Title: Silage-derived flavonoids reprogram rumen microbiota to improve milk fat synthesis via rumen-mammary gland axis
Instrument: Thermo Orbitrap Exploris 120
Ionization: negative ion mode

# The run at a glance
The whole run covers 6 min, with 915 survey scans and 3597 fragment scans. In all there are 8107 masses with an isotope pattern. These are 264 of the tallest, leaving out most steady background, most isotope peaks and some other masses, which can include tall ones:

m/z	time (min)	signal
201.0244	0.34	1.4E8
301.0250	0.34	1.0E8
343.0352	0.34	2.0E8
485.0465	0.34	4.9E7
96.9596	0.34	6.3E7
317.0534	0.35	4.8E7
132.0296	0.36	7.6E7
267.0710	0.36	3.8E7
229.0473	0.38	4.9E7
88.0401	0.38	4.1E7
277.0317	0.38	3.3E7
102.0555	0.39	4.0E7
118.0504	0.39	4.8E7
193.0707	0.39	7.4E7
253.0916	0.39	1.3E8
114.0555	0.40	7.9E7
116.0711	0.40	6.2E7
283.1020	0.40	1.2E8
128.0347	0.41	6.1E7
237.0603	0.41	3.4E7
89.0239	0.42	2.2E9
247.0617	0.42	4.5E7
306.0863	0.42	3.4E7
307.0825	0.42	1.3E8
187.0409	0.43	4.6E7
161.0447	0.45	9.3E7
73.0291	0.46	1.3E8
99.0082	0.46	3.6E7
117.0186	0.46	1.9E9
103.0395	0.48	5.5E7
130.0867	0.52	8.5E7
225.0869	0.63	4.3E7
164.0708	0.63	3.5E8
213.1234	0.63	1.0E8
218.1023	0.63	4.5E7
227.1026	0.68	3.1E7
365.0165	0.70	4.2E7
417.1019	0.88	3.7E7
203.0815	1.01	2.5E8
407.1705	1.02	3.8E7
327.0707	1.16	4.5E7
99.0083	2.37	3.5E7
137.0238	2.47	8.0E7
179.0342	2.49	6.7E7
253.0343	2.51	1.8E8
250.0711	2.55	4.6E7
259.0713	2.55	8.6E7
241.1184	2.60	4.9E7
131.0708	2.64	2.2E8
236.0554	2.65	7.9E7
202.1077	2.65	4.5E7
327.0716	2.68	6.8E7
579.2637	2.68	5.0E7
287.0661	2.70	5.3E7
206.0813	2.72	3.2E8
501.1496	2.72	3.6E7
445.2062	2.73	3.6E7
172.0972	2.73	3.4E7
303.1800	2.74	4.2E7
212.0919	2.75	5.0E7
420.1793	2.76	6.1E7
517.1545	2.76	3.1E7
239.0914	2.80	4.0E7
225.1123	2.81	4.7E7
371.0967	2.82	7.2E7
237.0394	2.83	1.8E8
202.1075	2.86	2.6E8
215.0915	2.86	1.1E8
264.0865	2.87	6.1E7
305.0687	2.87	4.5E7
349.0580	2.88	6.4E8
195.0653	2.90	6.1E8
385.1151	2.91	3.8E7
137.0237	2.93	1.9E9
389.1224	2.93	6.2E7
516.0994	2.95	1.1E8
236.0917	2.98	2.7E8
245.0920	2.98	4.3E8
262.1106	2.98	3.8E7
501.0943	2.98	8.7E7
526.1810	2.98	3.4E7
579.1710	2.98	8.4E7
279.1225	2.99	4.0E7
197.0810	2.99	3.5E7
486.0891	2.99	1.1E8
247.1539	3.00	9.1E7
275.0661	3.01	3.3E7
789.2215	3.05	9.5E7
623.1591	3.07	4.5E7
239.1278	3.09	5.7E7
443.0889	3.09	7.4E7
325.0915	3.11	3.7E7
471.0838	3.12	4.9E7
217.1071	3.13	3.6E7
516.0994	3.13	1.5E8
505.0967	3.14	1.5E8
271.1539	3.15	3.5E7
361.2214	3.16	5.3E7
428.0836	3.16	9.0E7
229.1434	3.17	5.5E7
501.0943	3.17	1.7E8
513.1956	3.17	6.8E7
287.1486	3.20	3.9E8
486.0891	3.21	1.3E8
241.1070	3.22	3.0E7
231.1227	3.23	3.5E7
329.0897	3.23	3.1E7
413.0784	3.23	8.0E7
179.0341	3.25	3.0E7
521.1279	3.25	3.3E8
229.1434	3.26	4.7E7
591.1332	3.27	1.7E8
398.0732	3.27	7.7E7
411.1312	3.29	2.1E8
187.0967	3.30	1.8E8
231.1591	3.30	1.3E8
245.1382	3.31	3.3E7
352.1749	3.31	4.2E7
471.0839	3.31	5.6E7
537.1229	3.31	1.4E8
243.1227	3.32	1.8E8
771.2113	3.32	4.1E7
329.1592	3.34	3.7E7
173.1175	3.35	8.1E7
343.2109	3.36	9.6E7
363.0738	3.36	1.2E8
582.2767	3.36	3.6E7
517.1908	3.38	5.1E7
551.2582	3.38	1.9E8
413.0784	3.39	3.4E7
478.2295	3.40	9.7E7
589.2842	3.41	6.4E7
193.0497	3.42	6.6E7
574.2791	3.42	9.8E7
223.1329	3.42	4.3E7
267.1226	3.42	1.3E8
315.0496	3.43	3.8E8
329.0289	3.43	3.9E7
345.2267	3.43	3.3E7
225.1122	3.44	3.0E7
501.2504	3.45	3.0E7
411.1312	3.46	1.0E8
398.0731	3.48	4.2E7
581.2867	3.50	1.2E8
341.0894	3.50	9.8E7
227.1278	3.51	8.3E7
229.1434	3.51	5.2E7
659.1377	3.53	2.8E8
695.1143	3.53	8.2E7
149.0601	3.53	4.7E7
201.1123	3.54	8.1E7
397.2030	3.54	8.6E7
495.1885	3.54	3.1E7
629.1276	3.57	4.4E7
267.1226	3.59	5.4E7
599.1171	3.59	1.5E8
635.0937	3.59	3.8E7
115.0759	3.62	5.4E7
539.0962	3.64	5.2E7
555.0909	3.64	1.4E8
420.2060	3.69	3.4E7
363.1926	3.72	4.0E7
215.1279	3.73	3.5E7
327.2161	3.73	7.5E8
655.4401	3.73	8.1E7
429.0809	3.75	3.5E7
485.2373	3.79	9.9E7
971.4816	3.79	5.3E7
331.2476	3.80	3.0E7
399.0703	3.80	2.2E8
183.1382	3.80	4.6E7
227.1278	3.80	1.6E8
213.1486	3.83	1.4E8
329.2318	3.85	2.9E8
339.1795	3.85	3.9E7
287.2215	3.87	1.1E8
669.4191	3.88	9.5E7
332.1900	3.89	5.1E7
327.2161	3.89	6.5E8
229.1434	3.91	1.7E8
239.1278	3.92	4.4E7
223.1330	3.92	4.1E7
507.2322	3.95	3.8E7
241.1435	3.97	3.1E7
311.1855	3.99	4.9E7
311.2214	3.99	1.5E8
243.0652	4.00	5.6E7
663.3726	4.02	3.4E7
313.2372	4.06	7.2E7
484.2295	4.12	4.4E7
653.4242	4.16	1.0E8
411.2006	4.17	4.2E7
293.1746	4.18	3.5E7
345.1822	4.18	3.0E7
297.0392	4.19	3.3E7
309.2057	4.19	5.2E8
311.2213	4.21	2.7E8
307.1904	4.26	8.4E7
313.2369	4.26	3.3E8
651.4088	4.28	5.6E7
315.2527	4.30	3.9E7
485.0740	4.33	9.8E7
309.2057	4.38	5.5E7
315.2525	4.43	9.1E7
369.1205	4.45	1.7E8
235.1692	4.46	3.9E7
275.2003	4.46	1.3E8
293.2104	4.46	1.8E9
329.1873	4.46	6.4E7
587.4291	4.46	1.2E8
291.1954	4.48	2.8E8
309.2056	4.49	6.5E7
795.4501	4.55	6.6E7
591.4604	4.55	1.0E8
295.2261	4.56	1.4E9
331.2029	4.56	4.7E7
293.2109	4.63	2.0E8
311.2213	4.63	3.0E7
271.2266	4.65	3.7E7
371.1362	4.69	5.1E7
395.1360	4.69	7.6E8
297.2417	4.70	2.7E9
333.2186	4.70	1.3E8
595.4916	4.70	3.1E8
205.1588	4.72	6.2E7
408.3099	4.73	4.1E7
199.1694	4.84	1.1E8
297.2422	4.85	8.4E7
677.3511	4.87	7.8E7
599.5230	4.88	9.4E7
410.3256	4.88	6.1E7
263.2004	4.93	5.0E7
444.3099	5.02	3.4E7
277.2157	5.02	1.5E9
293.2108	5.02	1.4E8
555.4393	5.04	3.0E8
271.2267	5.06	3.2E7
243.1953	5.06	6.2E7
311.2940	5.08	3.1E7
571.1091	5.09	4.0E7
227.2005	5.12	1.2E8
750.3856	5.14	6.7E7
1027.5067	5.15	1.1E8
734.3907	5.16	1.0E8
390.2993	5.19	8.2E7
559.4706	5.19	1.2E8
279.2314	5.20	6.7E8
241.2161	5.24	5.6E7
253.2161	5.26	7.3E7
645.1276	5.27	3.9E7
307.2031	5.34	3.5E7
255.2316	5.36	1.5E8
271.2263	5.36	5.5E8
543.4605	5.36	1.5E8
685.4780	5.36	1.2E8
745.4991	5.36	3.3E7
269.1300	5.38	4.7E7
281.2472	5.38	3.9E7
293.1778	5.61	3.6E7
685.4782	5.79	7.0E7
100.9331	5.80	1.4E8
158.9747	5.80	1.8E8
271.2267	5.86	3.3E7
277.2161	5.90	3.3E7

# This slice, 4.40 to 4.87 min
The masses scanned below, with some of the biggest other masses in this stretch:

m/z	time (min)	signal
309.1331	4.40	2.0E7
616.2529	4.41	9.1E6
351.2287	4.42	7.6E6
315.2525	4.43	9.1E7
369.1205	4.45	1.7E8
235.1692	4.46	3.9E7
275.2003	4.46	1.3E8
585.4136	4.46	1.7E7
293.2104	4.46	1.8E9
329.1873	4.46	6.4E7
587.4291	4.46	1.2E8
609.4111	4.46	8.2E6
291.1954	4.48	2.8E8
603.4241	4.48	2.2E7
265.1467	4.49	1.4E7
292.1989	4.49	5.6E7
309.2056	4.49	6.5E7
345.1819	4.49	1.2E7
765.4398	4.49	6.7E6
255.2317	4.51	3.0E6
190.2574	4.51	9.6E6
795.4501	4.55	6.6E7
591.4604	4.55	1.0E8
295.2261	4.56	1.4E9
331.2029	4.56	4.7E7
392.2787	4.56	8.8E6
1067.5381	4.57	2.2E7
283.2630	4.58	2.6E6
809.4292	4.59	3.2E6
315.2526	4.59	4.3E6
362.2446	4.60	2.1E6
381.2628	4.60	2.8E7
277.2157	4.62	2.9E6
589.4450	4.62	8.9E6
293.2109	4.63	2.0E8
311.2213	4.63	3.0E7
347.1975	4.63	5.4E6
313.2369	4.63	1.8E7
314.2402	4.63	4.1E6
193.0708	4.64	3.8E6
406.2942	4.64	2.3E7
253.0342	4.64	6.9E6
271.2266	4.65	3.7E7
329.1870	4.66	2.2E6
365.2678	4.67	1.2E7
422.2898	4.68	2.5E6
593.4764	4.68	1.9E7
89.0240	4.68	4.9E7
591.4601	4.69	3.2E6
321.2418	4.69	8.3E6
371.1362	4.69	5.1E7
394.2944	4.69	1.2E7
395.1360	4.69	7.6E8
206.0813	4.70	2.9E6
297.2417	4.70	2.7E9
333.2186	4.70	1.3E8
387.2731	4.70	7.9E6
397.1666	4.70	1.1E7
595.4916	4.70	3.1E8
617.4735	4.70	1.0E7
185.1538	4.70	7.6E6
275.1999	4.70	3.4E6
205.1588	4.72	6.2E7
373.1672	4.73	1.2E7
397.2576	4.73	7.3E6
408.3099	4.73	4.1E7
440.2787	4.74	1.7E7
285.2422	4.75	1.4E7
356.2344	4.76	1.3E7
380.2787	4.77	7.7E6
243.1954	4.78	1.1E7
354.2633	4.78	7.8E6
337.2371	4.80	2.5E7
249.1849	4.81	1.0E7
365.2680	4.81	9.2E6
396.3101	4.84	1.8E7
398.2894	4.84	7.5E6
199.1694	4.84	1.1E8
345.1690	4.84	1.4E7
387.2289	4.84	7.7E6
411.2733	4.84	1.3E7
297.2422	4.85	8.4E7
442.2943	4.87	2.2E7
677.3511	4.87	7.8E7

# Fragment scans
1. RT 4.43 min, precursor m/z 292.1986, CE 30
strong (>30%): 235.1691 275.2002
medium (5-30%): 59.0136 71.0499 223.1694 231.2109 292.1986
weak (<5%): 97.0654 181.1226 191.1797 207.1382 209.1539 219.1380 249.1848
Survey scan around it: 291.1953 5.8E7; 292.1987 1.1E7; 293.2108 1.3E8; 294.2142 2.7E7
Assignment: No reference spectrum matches. Formula: undetermined. Small ions: 71.0499 C4H7O-, 59.0136 C2H3O2-.

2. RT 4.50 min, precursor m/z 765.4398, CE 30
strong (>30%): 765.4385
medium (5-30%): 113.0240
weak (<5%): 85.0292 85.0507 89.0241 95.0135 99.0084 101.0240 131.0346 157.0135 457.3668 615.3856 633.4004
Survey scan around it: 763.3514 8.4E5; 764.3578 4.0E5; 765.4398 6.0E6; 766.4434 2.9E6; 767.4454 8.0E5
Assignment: Tentatively Soyasaponin IV, CC1(C)CC(O)C2(C)CCC3(C)C(=CCC4C5(C)CCC(OC6OC(C(=O)O)C(O)C(O)C6OC6OCC(O)C(O)C6O)C(C)(CO)C5CCC43C)C2C1 or a related isomer (C41H66O13, [M-H]-).
Peak assignments:
- m/z 765.4385 C41H65O13- precursor
- m/z 457.3668 C30H49O3-
- m/z 157.0135 C6H5O5-
- m/z 131.0346 C5H7O4-
- m/z 113.0240 C5H5O3-
- m/z 101.0240 C4H5O3-
- m/z 99.0084 C4H3O3-
- m/z 95.0135 C5H3O2-
- m/z 89.0241 C3H5O3-
- m/z 85.0292 C4H5O2-
Chance of each structure for C41H66O13 [M-H]-:
- Soyasaponin IV, CC1(C)CC(O)C2(C)CCC3(C)C(=CCC4C5(C)CCC(OC6OC(C(=O)O)C(O)C(O)C6OC6OCC(O)C(O)C6O)C(C)(CO)C5CCC43C)C2C1 (12%)
- CC1(C)CC(O)C2(C)CCC3(C)C(=CCC4C5(C)CCC(OC6OC(C(=O)O)C(O)C(O)C6OC6OC(CO)C(O)C6O)C(C)(CO)C5CCC43C)C2C1 (4%)
- CC1(C)CCC2(C(=O)O)CCC3(C)C(CCC4C5(C)CCCC(C)(OC6OC(C(=O)O)C(OC7OC(CO)C(O)C7O)C(O)C6O)C5CCC43C)C2(C)C1 (4%)
- none of these (80%)

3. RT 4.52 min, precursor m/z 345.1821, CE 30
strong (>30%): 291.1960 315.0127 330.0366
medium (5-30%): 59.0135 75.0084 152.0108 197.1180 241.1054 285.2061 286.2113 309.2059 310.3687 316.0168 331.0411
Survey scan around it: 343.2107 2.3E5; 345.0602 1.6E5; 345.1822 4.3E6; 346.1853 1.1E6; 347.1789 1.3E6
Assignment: The ion is C18H30ClO4-. Another ion of the same compound would help confirm this.

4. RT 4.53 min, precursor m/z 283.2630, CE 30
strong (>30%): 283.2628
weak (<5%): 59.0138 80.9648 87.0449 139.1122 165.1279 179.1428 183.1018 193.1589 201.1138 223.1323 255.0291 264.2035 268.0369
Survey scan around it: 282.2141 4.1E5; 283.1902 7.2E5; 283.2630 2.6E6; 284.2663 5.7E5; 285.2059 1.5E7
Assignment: C18H35O2-; most likely C18H36O2 as [M-H]-. No structure assigned.

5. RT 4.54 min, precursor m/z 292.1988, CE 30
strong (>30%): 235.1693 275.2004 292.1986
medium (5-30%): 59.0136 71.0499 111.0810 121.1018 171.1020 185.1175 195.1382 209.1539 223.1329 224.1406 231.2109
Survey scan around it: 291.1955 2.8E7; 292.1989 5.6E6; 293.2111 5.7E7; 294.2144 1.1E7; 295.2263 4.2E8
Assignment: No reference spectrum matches. Formula: undetermined. Small ions: 121.1018 C9H13-, 111.0810 C7H11O-, 71.0499 C4H7O-, 59.0136 C2H3O2-.

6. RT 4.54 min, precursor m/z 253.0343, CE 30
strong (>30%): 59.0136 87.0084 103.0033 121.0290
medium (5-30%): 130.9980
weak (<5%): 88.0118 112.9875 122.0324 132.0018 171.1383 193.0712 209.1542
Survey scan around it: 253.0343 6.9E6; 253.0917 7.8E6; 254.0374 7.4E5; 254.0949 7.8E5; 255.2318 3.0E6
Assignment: Tentatively Benzoyl meso-tartaric acid, O=C(OC(C(=O)O)C(O)C(=O)O)c1ccccc1 (C11H10O7, [M-H]-). Class: Benzene and substituted derivatives. The spectrum may be mixed.
Peak assignments:
- m/z 130.9980 C4H3O5-
- m/z 121.0290 C7H5O2-
- m/z 103.0033 C3H3O4-
- m/z 87.0084 C3H3O3-
- m/z 59.0136 C2H3O2-
Chance of each structure for C11H10O7 [M-H]-:
- Benzoyl meso-tartaric acid, O=C(OC(C(=O)O)C(O)C(=O)O)c1ccccc1 (67%)
- 4-benzoyloxy-2,3-dihydroxy-4-oxobutanoic acid, O=C(OC(=O)C(O)C(O)C(=O)O)c1ccccc1 (8%)
- none of these (25%)

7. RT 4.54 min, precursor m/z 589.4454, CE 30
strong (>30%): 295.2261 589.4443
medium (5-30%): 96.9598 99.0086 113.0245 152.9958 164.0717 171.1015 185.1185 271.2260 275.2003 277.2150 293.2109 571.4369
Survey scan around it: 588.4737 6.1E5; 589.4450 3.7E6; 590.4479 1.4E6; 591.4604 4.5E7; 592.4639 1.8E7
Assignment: Best ion formula, uncertain: C36H61O6-. A better scan would help confirm this.
Peak assignments:
- m/z 589.4443 C36H61O6- precursor
- m/z 295.2261 C18H31O3-
- m/z 293.2109 C18H29O3-
- m/z 275.2003 C18H27O2-
- m/z 271.2260 C16H31O3-
- m/z 185.1185 C10H17O3-
- m/z 171.1015 C9H15O3-
- m/z 113.0245 C5H5O3-
- m/z 99.0086 C4H3O3-

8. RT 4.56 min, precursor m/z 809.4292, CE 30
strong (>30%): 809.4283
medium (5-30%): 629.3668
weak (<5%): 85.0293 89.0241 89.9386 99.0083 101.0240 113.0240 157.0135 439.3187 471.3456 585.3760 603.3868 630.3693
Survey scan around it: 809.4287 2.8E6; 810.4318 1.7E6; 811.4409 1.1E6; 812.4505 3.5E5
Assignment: Likely Spinasaponin B, CC1(C)CCC2(C(=O)O)CCC3(C)C(=CCC4C5(C)CCC(OC6OC(C(=O)O)C(O)C(OC7OC(CO)C(O)C(O)C7O)C6O)C(C)(CO)C5CCC43C)C2C1 or a close isomer (C42H66O15, [M-H]-).
Peak assignments:
- m/z 809.4283 C42H65O15- precursor
- m/z 629.3668 C36H53O9-
- m/z 603.3868 C35H55O8-
- m/z 585.3760 C35H53O7-
- m/z 471.3456 C30H47O4-
- m/z 439.3187 C29H43O3-
- m/z 157.0135 C6H5O5-
- m/z 113.0240 C5H5O3-
- m/z 101.0240 C4H5O3-
- m/z 99.0083 C4H3O3-
- m/z 89.0241 C3H5O3-
- m/z 85.0293 C4H5O2-

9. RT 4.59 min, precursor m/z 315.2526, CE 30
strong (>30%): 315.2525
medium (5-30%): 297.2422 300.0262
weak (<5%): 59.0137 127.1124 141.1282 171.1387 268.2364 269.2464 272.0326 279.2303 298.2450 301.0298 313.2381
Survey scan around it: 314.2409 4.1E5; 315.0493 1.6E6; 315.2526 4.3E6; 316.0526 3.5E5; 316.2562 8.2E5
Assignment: The ion is C18H35O4-.

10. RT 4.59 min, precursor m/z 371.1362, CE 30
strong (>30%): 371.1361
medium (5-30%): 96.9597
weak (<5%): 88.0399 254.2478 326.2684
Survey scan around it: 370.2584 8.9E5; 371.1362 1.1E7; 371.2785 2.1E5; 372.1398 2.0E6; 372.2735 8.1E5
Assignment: Best ion formula, uncertain: C14H27O9S-.
Peak assignments:
- m/z 371.1361 C14H27O9S- precursor
- m/z 96.9597 HO4S-
Chance of each structure for C14H28O9S [M-H]-:
- CCCC(CCC)COC1OC(COS(=O)(=O)O)C(O)C(O)C1O (5%)
- CCCCCCCCOC1OC(COS(=O)(=O)O)C(O)C(O)C1O (4%)
- CCCC(CCC)COC1OC(CO)C(O)C(OS(=O)(=O)O)C1O (4%)
- none of these (87%)

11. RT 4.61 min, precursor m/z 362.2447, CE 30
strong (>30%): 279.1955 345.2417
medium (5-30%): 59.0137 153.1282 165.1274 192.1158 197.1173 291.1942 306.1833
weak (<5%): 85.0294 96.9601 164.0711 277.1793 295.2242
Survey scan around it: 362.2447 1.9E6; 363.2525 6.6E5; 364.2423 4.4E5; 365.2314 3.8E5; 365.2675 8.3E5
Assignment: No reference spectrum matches. Ranked ion formulas (unconfirmed): C18H37NO4P-, score 0.42. Small ions: 165.1274 C11H17O-, 153.1282 C10H17O-, 59.0137 C2H3O2-.

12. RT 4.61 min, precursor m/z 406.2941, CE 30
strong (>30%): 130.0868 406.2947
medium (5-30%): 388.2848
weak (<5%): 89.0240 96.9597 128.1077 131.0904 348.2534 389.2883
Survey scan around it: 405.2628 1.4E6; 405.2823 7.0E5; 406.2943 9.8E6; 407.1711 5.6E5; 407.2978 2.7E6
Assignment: C24H40NO4-; most likely C24H41NO4 as [M-H]-. No structure assigned. Class: Carboxylic acids and derivatives.
Peak assignments:
- m/z 406.2947 C24H40NO4- precursor
- m/z 388.2848 C24H38NO3-
- m/z 130.0868 C6H12NO2-
- m/z 128.1077 C7H14NO-
- m/z 89.0240 C3H5O3-

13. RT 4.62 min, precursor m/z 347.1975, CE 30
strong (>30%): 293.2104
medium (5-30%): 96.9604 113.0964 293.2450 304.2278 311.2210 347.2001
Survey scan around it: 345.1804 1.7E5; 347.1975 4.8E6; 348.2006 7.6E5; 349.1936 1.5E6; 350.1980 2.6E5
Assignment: A weak lead: FA 18:2;O2, C18H32O4, [M+Cl]-.
Peak assignments:
- m/z 347.2001 C18H32ClO4- precursor
- m/z 311.2210 C18H31O4-
- m/z 293.2104 C18H29O3-
- m/z 113.0964 C7H13O-

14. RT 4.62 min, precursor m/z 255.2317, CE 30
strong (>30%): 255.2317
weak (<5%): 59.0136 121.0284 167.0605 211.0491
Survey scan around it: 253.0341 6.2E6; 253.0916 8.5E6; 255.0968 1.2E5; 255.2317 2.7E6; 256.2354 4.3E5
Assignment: C16H31O2-; most likely C16H32O2 as [M-H]-. No structure assigned.

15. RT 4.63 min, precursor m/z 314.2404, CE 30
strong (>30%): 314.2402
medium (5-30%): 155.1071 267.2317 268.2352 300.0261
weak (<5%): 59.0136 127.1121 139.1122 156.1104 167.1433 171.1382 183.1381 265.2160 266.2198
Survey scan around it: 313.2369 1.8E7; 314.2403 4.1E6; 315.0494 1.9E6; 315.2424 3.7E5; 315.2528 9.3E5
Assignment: The ion is C18H33O4-. What was isolated is the M+1 isotope of that ion.

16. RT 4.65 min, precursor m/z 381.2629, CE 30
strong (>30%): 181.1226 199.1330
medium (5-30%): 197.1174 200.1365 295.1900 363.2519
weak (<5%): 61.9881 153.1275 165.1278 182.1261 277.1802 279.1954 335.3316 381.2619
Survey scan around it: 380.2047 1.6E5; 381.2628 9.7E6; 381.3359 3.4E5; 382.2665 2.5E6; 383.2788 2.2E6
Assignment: The ion is C22H37O5-.
Peak assignments:
- m/z 381.2619 C22H37O5- precursor
- m/z 363.2519 C22H35O4-
- m/z 295.1900 C17H27O4-
- m/z 199.1330 C11H19O3-
- m/z 197.1174 C11H17O3-
- m/z 181.1226 C11H17O2-
- m/z 165.1278 C11H17O-

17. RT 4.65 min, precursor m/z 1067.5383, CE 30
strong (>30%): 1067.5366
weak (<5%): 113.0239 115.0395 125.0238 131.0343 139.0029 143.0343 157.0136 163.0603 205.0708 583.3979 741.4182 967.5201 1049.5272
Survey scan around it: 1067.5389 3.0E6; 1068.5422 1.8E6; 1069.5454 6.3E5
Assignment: Likely Soyasaponin bg, CC1=C(O)C(=O)CC(OC2CC(C)(C)CC3C4=CCC5C6(C)CCC(OC7OC(C(=O)O)C(O)C(O)C7OC7OC(CO)C(O)C(O)C7OC7OC(C)C(O)C(O)C7O)C(C)(CO)C6CCC5(C)C4(C)CCC23C)O1 or a close isomer (C54H84O21, [M-H]-).
Peak assignments:
- m/z 1067.5366 C54H83O21- precursor
- m/z 1049.5272 C54H81O20-
- m/z 741.4182 C42H61O11-
- m/z 205.0708 C8H13O6-
- m/z 163.0603 C6H11O5-
- m/z 157.0136 C6H5O5-
- m/z 143.0343 C6H7O4-
- m/z 131.0343 C5H7O4-
- m/z 125.0238 C6H5O3-
- m/z 115.0395 C5H7O3-
- m/z 113.0239 C5H5O3-

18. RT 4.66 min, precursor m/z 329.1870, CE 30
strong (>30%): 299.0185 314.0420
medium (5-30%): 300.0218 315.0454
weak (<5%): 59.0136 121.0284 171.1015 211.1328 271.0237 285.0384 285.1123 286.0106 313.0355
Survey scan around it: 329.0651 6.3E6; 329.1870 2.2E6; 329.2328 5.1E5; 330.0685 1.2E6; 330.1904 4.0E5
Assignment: Best ion formula, uncertain: C18H30ClO3-. Another ion of the same compound would help confirm this. Some main peaks are unassigned, so the spectrum may be mixed. The spectrum may be mixed.

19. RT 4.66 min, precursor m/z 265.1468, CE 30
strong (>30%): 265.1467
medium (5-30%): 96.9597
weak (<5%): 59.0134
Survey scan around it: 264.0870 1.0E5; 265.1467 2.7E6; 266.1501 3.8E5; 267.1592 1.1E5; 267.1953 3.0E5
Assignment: Likely Dodecyl sulfate, CCCCCCCCCCCCOS(=O)(=O)O or a close isomer (C12H26O4S, [M-H]-). Class: Organic sulfuric acids and derivatives.
Peak assignments:
- m/z 265.1467 C12H25O4S- precursor
- m/z 96.9597 HO4S-

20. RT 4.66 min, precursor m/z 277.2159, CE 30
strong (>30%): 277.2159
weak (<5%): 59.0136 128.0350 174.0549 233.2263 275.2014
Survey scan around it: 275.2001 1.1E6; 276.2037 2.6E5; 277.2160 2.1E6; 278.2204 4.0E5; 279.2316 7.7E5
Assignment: C18H29O2-; most likely C18H30O2 as [M-H]-. No structure assigned.
Peak assignments:
- m/z 277.2159 C18H29O2- precursor
- m/z 233.2263 C17H29-
- m/z 59.0136 C2H3O2-

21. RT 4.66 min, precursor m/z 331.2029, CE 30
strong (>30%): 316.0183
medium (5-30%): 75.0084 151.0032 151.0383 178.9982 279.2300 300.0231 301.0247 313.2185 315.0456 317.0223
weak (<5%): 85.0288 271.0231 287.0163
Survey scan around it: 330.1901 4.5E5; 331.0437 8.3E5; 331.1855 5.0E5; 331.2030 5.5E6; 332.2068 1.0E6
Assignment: The ion is C18H32ClO3-. Another ion of the same compound would help confirm this.

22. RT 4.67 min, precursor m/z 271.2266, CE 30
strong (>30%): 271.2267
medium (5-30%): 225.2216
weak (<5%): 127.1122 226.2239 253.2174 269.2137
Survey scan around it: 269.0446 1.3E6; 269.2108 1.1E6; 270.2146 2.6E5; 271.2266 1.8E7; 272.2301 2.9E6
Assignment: The ion is C16H31O3-. Class: Fatty Acyls.
Peak assignments:
- m/z 271.2267 C16H31O3- precursor
- m/z 225.2216 C15H29O-
- m/z 127.1122 C8H15O-

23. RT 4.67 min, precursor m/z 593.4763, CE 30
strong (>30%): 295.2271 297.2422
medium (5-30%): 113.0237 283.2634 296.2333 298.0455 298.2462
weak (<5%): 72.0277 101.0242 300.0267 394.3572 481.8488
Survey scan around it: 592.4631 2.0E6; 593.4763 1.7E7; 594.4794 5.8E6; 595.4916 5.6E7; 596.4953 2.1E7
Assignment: The ion is C36H65O6-.
Peak assignments:
- m/z 297.2422 C18H33O3-
- m/z 295.2271 C18H31O3-
- m/z 283.2634 C18H35O2-
- m/z 113.0237 C5H5O3-
- m/z 101.0242 C4H5O3-

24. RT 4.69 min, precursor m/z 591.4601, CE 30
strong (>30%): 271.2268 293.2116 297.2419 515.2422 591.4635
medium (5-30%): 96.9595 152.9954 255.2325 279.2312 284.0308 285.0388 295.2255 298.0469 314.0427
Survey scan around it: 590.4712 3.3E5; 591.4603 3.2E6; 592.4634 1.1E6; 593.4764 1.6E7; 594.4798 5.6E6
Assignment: Best ion formula, uncertain: C36H63O6-.

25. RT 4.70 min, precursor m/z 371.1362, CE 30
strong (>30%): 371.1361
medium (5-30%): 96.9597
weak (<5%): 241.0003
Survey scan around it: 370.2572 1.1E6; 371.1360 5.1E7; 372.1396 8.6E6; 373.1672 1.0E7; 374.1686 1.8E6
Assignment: C14H27O9S-; most likely C14H28O9S as [M-H]-. No structure assigned.
Peak assignments:
- m/z 371.1361 C14H27O9S- precursor
- m/z 96.9597 HO4S-

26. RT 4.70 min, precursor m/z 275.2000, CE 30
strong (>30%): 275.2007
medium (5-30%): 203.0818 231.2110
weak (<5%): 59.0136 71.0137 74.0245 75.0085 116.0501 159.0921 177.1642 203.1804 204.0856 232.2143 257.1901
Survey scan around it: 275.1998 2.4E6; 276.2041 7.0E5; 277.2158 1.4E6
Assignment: The ion is C18H27O2-.

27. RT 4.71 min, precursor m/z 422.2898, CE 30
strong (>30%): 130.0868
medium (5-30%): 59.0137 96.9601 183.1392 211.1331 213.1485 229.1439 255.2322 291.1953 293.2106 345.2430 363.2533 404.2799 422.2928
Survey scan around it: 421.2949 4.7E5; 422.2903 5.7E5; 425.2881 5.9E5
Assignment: C24H40NO5-; most likely C24H41NO5 as [M-H]-. No structure assigned.
Peak assignments:
- m/z 422.2928 C24H40NO5- precursor
- m/z 404.2799 C24H38NO4-
- m/z 363.2533 C22H35O4-
- m/z 345.2430 C22H33O3-
- m/z 293.2106 C18H29O3-
- m/z 291.1953 C18H27O3-
- m/z 255.2322 C16H31O2-
- m/z 229.1439 C12H21O4-
- m/z 213.1485 C12H21O3-
- m/z 211.1331 C12H19O3-
- m/z 183.1392 C11H19O2-
- m/z 130.0868 C6H12NO2-
- m/z 59.0137 C2H3O2-

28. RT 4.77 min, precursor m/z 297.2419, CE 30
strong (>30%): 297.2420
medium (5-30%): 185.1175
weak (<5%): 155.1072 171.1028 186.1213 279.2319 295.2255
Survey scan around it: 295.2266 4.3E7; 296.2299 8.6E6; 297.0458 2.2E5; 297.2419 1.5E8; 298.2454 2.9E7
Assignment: The ion is C18H33O3-.
Peak assignments:
- m/z 297.2420 C18H33O3- precursor
- m/z 279.2319 C18H31O2-
- m/z 185.1175 C10H17O3-
- m/z 171.1028 C9H15O3-
- m/z 155.1072 C9H15O2-

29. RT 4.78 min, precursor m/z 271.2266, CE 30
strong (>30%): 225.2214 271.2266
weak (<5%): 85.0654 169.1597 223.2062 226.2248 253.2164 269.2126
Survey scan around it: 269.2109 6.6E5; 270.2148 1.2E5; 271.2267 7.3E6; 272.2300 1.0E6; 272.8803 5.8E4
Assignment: The ion is C16H31O3-. Class: Fatty Acyls.
Peak assignments:
- m/z 271.2266 C16H31O3- precursor
- m/z 225.2214 C15H29O-

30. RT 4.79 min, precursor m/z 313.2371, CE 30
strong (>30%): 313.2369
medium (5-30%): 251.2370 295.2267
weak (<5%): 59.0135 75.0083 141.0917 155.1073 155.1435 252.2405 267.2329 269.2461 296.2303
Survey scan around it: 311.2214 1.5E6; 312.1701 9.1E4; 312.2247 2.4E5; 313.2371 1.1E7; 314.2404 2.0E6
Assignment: The ion is C18H33O4-. Class: Fatty Acyls.
Peak assignments:
- m/z 313.2369 C18H33O4- precursor
- m/z 295.2267 C18H31O3-
- m/z 251.2370 C17H31O-
- m/z 59.0135 C2H3O2-

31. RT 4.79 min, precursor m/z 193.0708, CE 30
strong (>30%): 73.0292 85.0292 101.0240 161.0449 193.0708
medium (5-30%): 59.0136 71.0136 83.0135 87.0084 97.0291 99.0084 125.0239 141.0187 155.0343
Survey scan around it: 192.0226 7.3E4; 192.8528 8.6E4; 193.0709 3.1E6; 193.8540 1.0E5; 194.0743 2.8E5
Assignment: Formula C7H14O6, ion [M-H]-. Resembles Quebrachitol (COC1C(O)C(O)C(O)C(O)C1O) but not peak for peak; possibly an isomer.
Peak assignments:
- m/z 193.0708 C7H13O6- precursor
- m/z 161.0449 C6H9O5-
- m/z 141.0187 C6H5O4-
- m/z 125.0239 C6H5O3-
- m/z 101.0240 C4H5O3-
- m/z 99.0084 C4H3O3-
- m/z 97.0291 C5H5O2-
- m/z 87.0084 C3H3O3-
- m/z 85.0292 C4H5O2-
- m/z 83.0135 C4H3O2-
- m/z 73.0292 C3H5O2-
- m/z 71.0136 C3H3O2-
- m/z 59.0136 C2H3O2-

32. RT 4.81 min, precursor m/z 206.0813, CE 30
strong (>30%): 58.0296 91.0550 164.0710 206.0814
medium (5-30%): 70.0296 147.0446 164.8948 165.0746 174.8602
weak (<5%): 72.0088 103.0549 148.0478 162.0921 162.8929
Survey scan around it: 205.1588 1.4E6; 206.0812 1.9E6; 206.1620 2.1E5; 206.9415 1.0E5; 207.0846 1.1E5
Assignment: C11H13NO3, seen as [M-H]-. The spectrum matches N-acetylphenylalanine, CC(=O)NC(Cc1ccccc1)C(=O)O (MSI level 2).
Peak assignments:
- m/z 206.0814 C11H12NO3- precursor
- m/z 164.0710 C9H10NO2-
- m/z 147.0446 C9H7O2- (*C(Cc1ccccc1)C(=O)O)
- m/z 91.0550 C7H7- (*Cc1ccccc1)
- m/z 70.0296 C3H4NO-
- m/z 58.0296 C2H4NO-

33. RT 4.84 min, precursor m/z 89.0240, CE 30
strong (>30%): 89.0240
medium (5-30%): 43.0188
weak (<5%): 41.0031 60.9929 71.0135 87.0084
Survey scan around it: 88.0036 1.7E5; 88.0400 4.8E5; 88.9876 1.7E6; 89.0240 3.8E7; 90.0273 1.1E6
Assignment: The ion is C3H5O3-.
Peak assignments:
- m/z 89.0240 C3H5O3- precursor
- m/z 71.0135 C3H3O2-
- m/z 60.9929 CHO3-
- m/z 43.0188 C2H3O-
- m/z 41.0031 C2HO-

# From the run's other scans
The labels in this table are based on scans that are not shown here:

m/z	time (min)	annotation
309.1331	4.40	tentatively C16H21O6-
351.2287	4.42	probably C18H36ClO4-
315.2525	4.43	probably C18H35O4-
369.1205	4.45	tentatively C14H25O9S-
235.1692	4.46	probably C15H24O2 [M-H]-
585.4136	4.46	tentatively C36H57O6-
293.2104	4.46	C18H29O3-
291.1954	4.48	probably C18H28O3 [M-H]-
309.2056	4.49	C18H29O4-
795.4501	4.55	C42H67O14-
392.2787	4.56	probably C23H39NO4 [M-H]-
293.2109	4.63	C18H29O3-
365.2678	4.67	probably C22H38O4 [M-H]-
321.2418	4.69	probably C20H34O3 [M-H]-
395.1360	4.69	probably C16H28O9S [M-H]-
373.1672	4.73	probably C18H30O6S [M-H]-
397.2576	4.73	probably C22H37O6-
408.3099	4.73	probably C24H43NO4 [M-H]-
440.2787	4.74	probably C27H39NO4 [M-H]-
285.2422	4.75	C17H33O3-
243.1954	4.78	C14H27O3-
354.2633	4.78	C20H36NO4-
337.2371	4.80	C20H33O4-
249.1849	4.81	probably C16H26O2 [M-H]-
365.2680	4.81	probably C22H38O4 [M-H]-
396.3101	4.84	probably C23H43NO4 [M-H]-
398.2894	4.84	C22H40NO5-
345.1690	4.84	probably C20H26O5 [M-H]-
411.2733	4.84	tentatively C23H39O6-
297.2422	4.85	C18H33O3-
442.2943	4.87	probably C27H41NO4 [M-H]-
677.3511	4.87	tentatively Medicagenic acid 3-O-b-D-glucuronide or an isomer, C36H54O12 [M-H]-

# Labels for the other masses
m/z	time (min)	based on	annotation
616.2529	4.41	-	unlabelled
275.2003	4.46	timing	probably [M-H-H2O]- of the molecule that gives 293.2104 (C18H30O3)
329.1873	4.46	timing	probably [M+Cl]- of the molecule that gives 293.2104 (C18H30O3)
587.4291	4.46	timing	probably [2M-H]- of the molecule that gives 293.2104 (C18H30O3)
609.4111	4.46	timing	probably [2M+Na-2H]- of the molecule that gives 293.2104 (C18H30O3)
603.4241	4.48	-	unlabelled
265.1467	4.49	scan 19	likely Dodecyl sulfate or an isomer, C12H26O4S [M-H]-, usually a lab contaminant
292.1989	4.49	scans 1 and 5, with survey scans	probably an isotope peak of 291.1954
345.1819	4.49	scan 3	probably C18H30ClO4-
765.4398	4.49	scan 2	tentatively Soyasaponin IV or an isomer, C41H66O13 [M-H]-
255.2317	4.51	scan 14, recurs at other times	probably C16H32O2 [M-H]- (perhaps background, or a peak's tail)
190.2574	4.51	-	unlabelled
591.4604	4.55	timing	probably [2M-H]- of the molecule that gives 331.2029 (C18H32O3)
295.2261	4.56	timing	probably [M-H]- of the molecule that gives 331.2029 (C18H32O3)
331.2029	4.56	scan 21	probably C18H32ClO3-, which with 295.2261 and 591.4604 fits [M+Cl]- of C18H32O3
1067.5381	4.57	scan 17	likely Soyasaponin bg or an isomer, C54H84O21 [M-H]-
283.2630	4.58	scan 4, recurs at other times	probably C18H36O2 [M-H]- (perhaps background, or a peak's tail)
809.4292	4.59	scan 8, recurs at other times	likely Spinasaponin B or an isomer, C42H66O15 [M-H]- (perhaps background, or a peak's tail)
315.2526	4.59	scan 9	probably C18H35O4-
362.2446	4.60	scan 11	unlabelled
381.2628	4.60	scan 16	C22H37O5-
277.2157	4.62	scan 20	probably C18H30O2 [M-H]-
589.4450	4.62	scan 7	tentatively C36H61O6-
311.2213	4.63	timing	probably [M-H]- of the molecule that gives 347.1975 (tentatively FA 18:2;O2)
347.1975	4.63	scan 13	tentatively FA 18:2;O2, C18H32O4 [M+Cl]-
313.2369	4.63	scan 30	C18H33O4-
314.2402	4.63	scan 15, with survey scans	probably an isotope peak of 313.2369
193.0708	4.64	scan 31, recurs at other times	tentatively Quebrachitol or an isomer, C7H14O6 [M-H]- (perhaps background, or a peak's tail)
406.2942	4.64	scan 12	probably C24H41NO4 [M-H]-
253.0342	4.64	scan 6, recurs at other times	tentatively Benzoyl meso-tartaric acid, C11H10O7 [M-H]- (the spectrum may be mixed) (perhaps background, or a peak's tail)
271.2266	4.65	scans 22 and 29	C16H31O3-
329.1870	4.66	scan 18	tentatively C18H30ClO3- (the spectrum may be mixed)
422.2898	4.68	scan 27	probably C24H41NO5 [M-H]-
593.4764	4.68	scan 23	C36H65O6-
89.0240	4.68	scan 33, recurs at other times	C3H5O3- (perhaps background, or a peak's tail)
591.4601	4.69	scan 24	tentatively C36H63O6-
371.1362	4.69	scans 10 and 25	probably C14H28O9S [M-H]-
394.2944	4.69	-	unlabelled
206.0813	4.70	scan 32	putatively N-acetylphenylalanine, C11H13NO3 [M-H]-
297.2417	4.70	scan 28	C18H33O3-, which with 333.2186, 595.4916 and 617.4735 fits [M-H]- of C18H34O3
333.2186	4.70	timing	probably [M+Cl]- of the molecule that gives 297.2417 (C18H34O3)
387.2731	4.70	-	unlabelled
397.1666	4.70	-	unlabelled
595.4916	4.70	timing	probably [2M-H]- of the molecule that gives 297.2417 (C18H34O3)
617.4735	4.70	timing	probably [2M+Na-2H]- of the molecule that gives 297.2417 (C18H34O3)
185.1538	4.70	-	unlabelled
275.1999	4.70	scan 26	probably C18H27O2-
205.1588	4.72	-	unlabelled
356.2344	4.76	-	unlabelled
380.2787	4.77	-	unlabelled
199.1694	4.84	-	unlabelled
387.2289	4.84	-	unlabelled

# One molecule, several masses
- At 4.46 min, 5 masses probably come from one molecule, C18H30O3: 293.2104 [M-H]-, 329.1873 [M+Cl]-, 275.2003 [M-H-H2O]-, 587.4291 [2M-H]- and 609.4111 [2M+Na-2H]-.
- At 4.56 min, 3 masses probably come from one molecule, C18H32O3: 331.2029 [M+Cl]-, 295.2261 [M-H]- and 591.4604 [2M-H]-.
- At 4.63 min, 2 masses probably come from one molecule, tentatively FA 18:2;O2 (C18H32O4): 347.1975 [M+Cl]- and 311.2213 [M-H]-.
- At 4.70 min, 4 masses probably come from one molecule, C18H34O3: 297.2417 [M-H]-, 333.2186 [M+Cl]-, 595.4916 [2M-H]- and 617.4735 [2M+Na-2H]-.